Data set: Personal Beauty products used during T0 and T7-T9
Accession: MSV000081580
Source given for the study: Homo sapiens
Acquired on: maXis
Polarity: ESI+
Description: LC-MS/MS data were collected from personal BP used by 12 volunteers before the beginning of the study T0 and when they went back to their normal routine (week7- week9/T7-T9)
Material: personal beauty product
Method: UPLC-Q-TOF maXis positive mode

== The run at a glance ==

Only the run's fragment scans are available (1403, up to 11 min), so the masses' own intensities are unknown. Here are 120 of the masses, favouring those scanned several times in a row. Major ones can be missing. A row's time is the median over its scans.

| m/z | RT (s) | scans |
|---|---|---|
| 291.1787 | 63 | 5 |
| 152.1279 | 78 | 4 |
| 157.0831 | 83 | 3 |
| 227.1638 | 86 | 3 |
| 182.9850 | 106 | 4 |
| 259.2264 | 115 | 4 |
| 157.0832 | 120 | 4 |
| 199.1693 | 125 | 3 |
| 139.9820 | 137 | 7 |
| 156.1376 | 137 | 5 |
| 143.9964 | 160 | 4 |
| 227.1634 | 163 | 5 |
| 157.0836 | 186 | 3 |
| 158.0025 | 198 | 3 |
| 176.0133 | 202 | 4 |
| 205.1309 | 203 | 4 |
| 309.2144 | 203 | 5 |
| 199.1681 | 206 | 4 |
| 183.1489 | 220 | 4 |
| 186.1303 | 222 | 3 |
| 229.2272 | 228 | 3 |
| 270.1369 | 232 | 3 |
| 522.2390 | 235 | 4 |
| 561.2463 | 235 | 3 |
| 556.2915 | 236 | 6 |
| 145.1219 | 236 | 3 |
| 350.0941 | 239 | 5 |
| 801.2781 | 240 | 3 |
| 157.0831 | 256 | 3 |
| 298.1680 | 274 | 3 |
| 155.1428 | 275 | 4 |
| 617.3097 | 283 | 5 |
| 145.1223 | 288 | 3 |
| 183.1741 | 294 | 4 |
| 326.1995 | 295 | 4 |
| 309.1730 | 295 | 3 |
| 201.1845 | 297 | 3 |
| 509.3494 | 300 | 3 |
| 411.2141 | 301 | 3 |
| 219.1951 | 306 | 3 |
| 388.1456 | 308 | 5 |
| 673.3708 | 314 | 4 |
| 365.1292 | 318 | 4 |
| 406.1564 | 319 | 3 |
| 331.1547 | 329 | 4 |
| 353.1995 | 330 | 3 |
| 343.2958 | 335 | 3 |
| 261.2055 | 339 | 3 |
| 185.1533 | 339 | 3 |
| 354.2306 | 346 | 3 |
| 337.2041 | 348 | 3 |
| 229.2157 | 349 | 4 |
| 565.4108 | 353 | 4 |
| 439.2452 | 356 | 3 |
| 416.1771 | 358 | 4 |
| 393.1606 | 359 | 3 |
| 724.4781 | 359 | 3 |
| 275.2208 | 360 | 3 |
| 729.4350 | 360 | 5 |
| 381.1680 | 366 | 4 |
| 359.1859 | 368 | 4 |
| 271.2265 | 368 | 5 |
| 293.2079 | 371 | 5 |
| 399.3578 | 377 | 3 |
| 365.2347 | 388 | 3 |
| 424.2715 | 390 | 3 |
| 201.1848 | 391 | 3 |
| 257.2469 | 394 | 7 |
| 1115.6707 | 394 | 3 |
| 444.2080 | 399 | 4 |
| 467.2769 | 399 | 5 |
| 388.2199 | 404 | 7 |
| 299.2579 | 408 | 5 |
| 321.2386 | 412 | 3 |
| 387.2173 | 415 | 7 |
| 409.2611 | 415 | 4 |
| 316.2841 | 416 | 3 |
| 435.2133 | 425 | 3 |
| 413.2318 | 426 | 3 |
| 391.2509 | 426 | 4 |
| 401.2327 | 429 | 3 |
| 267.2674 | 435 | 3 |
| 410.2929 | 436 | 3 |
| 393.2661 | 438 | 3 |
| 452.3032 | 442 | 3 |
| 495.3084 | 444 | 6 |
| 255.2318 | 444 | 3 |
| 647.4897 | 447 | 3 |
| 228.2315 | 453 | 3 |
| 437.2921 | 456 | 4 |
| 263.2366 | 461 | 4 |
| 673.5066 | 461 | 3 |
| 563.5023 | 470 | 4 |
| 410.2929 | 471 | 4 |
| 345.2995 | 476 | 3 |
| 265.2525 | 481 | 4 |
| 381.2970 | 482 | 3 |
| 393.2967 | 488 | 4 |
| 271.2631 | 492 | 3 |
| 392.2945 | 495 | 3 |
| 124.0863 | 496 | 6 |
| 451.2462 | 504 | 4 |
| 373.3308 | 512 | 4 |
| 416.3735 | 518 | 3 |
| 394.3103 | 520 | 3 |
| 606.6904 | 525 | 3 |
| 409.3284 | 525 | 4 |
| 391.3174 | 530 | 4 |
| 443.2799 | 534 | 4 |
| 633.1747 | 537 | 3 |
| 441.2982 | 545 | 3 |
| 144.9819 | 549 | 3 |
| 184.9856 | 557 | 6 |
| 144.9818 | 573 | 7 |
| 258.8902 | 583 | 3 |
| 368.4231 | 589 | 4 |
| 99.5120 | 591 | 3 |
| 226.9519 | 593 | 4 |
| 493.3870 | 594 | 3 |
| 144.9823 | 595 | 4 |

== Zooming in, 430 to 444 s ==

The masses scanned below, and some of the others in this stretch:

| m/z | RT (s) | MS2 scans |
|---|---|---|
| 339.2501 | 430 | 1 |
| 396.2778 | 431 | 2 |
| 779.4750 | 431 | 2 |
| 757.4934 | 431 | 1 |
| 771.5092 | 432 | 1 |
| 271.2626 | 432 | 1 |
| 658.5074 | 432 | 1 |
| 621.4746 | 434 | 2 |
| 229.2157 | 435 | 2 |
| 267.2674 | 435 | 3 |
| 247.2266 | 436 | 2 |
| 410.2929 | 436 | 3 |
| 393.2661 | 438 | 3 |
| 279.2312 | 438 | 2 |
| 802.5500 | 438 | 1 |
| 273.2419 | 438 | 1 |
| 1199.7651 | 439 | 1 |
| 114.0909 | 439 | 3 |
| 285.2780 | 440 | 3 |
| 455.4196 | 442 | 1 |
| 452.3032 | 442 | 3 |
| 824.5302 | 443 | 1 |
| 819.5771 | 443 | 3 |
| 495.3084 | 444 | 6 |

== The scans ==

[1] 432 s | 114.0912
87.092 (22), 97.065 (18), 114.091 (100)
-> The ion is C6H12NO+. A better scan would help confirm this.

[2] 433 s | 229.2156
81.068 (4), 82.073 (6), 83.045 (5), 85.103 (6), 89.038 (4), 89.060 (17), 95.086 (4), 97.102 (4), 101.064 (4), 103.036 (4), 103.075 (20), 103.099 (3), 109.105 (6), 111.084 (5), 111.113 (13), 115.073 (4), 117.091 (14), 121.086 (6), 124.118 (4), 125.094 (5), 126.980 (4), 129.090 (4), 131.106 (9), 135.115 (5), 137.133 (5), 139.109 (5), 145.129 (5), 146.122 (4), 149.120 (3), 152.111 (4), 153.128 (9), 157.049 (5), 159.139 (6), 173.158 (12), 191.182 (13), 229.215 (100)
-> The ion is C14H29O2+.

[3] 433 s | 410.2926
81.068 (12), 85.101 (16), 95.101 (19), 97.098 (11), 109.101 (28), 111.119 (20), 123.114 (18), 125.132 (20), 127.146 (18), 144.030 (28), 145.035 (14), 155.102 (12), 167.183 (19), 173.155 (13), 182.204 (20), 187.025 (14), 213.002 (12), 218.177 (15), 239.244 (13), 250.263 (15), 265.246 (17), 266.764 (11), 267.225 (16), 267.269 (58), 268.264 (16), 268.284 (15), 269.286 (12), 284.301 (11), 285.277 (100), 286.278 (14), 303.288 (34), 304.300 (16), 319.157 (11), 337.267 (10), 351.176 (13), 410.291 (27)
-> By mass alone: 125.132 C9H17+, 85.101 C6H13+.

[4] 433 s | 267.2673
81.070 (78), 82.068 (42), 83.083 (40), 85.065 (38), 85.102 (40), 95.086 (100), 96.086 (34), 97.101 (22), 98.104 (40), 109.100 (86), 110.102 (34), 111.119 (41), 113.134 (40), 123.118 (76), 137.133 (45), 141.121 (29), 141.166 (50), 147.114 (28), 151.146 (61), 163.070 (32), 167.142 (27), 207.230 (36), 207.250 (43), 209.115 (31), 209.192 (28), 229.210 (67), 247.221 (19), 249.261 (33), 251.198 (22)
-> The ion is C18H35O+. Some main peaks are unassigned, so the spectrum may be mixed.

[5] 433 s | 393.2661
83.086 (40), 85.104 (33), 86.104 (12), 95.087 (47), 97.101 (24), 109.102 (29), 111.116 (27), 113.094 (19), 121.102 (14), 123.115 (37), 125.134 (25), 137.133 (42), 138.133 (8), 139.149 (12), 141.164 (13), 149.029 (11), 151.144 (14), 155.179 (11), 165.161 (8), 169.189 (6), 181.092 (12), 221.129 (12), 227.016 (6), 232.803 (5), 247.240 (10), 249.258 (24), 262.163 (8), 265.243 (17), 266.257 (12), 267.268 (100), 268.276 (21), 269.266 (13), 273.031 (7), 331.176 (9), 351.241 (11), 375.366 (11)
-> By mass alone: 155.179 C11H23+, 141.164 C10H21+, 139.149 C10H19+, 137.133 C10H17+, 121.102 C9H13+, 111.116 C8H15+, 109.102 C8H13+, 97.101 C7H13+, 95.087 C7H11+, 83.086 C6H11+. Candidate ion formulas, none certain: C23H37O5+ 0.16; C20H41O5S+ 0.14.

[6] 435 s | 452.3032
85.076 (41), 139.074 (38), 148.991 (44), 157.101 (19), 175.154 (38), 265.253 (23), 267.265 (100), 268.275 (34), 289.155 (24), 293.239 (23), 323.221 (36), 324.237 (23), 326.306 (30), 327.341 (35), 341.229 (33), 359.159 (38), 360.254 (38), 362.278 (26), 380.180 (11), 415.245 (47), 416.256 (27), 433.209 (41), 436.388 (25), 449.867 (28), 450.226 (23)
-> By mass alone: 157.101 C12H13+, 85.076 C4H9N2+.

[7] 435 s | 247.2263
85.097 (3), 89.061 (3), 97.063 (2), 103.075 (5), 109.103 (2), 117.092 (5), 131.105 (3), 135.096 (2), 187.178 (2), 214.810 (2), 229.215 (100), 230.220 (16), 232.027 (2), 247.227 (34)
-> The ion is C14H31O3+. This ion alone may not settle the call.
Peak assignments: 103.075: C5H11O2+; 117.092: C6H13O2+; 229.215: C14H29O2+ (loss of H2O); 247.227: C14H31O3+ precursor

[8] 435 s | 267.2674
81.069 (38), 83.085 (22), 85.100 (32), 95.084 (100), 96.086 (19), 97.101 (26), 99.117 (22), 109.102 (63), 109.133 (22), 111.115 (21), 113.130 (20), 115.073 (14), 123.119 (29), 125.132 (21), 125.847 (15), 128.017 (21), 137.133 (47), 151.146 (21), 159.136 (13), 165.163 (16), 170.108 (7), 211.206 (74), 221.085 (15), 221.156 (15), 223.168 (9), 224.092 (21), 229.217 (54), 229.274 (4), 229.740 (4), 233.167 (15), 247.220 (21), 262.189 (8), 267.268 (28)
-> The ion is C18H35O+. Some main peaks are unassigned, so the spectrum may be mixed.

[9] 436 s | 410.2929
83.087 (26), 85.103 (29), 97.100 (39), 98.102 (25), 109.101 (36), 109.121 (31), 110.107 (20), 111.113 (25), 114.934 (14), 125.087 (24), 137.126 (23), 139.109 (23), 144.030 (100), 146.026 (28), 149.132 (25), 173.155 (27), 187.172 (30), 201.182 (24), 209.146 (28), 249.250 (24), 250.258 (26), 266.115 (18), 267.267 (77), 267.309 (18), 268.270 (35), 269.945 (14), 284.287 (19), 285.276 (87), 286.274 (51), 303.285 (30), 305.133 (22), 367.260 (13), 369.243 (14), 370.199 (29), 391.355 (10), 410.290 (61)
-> By mass alone: 97.100 C7H13+, 83.087 C6H11+.

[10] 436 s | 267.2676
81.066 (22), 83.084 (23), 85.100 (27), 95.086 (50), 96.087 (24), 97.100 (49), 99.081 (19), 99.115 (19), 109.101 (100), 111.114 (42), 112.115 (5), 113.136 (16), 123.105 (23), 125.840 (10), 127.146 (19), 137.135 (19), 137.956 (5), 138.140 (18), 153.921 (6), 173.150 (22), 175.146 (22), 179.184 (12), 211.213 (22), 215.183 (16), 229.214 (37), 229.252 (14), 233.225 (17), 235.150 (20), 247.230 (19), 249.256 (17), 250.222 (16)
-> Likely formula C18H34O ([M+H]+, ion C18H35O+).

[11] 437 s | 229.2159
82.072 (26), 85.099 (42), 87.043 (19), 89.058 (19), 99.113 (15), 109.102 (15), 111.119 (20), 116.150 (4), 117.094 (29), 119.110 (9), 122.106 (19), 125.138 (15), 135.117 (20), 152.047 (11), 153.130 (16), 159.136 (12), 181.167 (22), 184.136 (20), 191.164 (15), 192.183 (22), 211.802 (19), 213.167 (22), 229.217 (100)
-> Likely formula C14H28O2 ([M+H]+, ion C14H29O2+). Some main peaks are unassigned, so the spectrum may be mixed.

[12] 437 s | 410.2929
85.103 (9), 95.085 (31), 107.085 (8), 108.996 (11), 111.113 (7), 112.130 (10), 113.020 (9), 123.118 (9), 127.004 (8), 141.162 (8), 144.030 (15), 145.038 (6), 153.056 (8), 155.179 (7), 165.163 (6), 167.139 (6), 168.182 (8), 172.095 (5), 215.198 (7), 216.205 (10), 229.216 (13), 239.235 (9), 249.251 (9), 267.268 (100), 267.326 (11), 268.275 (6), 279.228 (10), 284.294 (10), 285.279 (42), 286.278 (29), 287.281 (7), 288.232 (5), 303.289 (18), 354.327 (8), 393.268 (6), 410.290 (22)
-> By mass alone: 155.179 C11H23+, 95.085 C7H11+.

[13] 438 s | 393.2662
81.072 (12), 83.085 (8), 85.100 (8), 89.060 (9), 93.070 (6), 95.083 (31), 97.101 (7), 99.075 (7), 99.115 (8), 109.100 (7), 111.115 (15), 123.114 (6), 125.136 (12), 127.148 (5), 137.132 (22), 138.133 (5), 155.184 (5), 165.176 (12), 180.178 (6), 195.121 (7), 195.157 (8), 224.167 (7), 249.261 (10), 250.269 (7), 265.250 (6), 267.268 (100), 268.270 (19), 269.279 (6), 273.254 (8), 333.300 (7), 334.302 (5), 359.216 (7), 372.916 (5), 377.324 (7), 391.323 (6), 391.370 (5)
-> By mass alone: 127.148 C9H19+, 97.101 C7H13+, 93.070 C7H9+, 89.060 C4H9O2+, 85.100 C6H13+, 83.085 C6H11+.

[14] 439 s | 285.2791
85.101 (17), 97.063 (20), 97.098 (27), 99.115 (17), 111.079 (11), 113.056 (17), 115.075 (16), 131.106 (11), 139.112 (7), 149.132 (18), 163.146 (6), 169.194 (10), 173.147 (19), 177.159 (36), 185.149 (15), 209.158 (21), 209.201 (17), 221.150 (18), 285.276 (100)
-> Ion formula probably C18H37O2+. A better scan would help confirm this.

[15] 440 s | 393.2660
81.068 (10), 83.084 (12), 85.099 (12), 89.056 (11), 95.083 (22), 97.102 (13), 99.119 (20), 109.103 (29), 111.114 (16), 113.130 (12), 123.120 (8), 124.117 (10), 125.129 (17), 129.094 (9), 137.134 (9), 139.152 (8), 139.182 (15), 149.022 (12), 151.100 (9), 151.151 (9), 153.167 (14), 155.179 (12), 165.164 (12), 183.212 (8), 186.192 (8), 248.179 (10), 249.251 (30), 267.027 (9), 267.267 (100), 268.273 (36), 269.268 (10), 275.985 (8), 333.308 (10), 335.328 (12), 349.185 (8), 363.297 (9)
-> By mass alone: 165.164 C12H21+, 155.179 C11H23+, 97.102 C7H13+, 83.084 C6H11+.

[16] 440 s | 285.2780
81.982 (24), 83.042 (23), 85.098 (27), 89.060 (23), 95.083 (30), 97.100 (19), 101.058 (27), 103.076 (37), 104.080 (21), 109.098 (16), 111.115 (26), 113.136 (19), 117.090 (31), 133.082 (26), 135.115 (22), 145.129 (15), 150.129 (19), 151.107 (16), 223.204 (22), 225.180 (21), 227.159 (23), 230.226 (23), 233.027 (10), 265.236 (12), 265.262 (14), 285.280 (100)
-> Tentatively the lipid FA 17:0 methyl ester (C18H36O2, [M+H]+). Some main peaks are unassigned, so the spectrum may be mixed.

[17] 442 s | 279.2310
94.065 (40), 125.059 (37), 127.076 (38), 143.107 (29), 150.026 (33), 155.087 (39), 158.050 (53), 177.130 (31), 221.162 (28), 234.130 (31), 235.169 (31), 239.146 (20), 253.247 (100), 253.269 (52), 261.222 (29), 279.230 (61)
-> Ion formula probably C18H31O2+. A better scan would help confirm this. Some main peaks are unassigned, so the spectrum may be mixed.

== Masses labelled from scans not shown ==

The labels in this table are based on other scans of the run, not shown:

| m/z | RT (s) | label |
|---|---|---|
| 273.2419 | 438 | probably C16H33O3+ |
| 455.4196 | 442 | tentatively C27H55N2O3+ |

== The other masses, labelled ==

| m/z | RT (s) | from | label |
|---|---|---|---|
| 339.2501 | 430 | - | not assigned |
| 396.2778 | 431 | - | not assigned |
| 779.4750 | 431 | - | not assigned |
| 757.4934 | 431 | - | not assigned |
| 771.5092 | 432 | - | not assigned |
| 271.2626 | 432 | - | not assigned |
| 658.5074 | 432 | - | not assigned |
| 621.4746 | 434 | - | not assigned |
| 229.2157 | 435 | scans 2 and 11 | probably C14H28O2 [M+H]+ (the spectrum may be mixed) |
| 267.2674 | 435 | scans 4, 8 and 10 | probably C18H34O [M+H]+ |
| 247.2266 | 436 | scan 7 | probably C14H31O3+ |
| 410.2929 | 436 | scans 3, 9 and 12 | not assigned |
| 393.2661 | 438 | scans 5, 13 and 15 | not assigned |
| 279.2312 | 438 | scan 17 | tentatively C18H31O2+ (the spectrum may be mixed) |
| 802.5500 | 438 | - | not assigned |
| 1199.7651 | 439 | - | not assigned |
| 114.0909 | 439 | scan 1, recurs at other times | probably C6H12NO+ (perhaps background, or a peak's tail) |
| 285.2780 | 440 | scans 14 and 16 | tentatively FA 17:0 methyl ester, C18H36O2 [M+H]+ (the spectrum may be mixed) |
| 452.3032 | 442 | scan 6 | not assigned |
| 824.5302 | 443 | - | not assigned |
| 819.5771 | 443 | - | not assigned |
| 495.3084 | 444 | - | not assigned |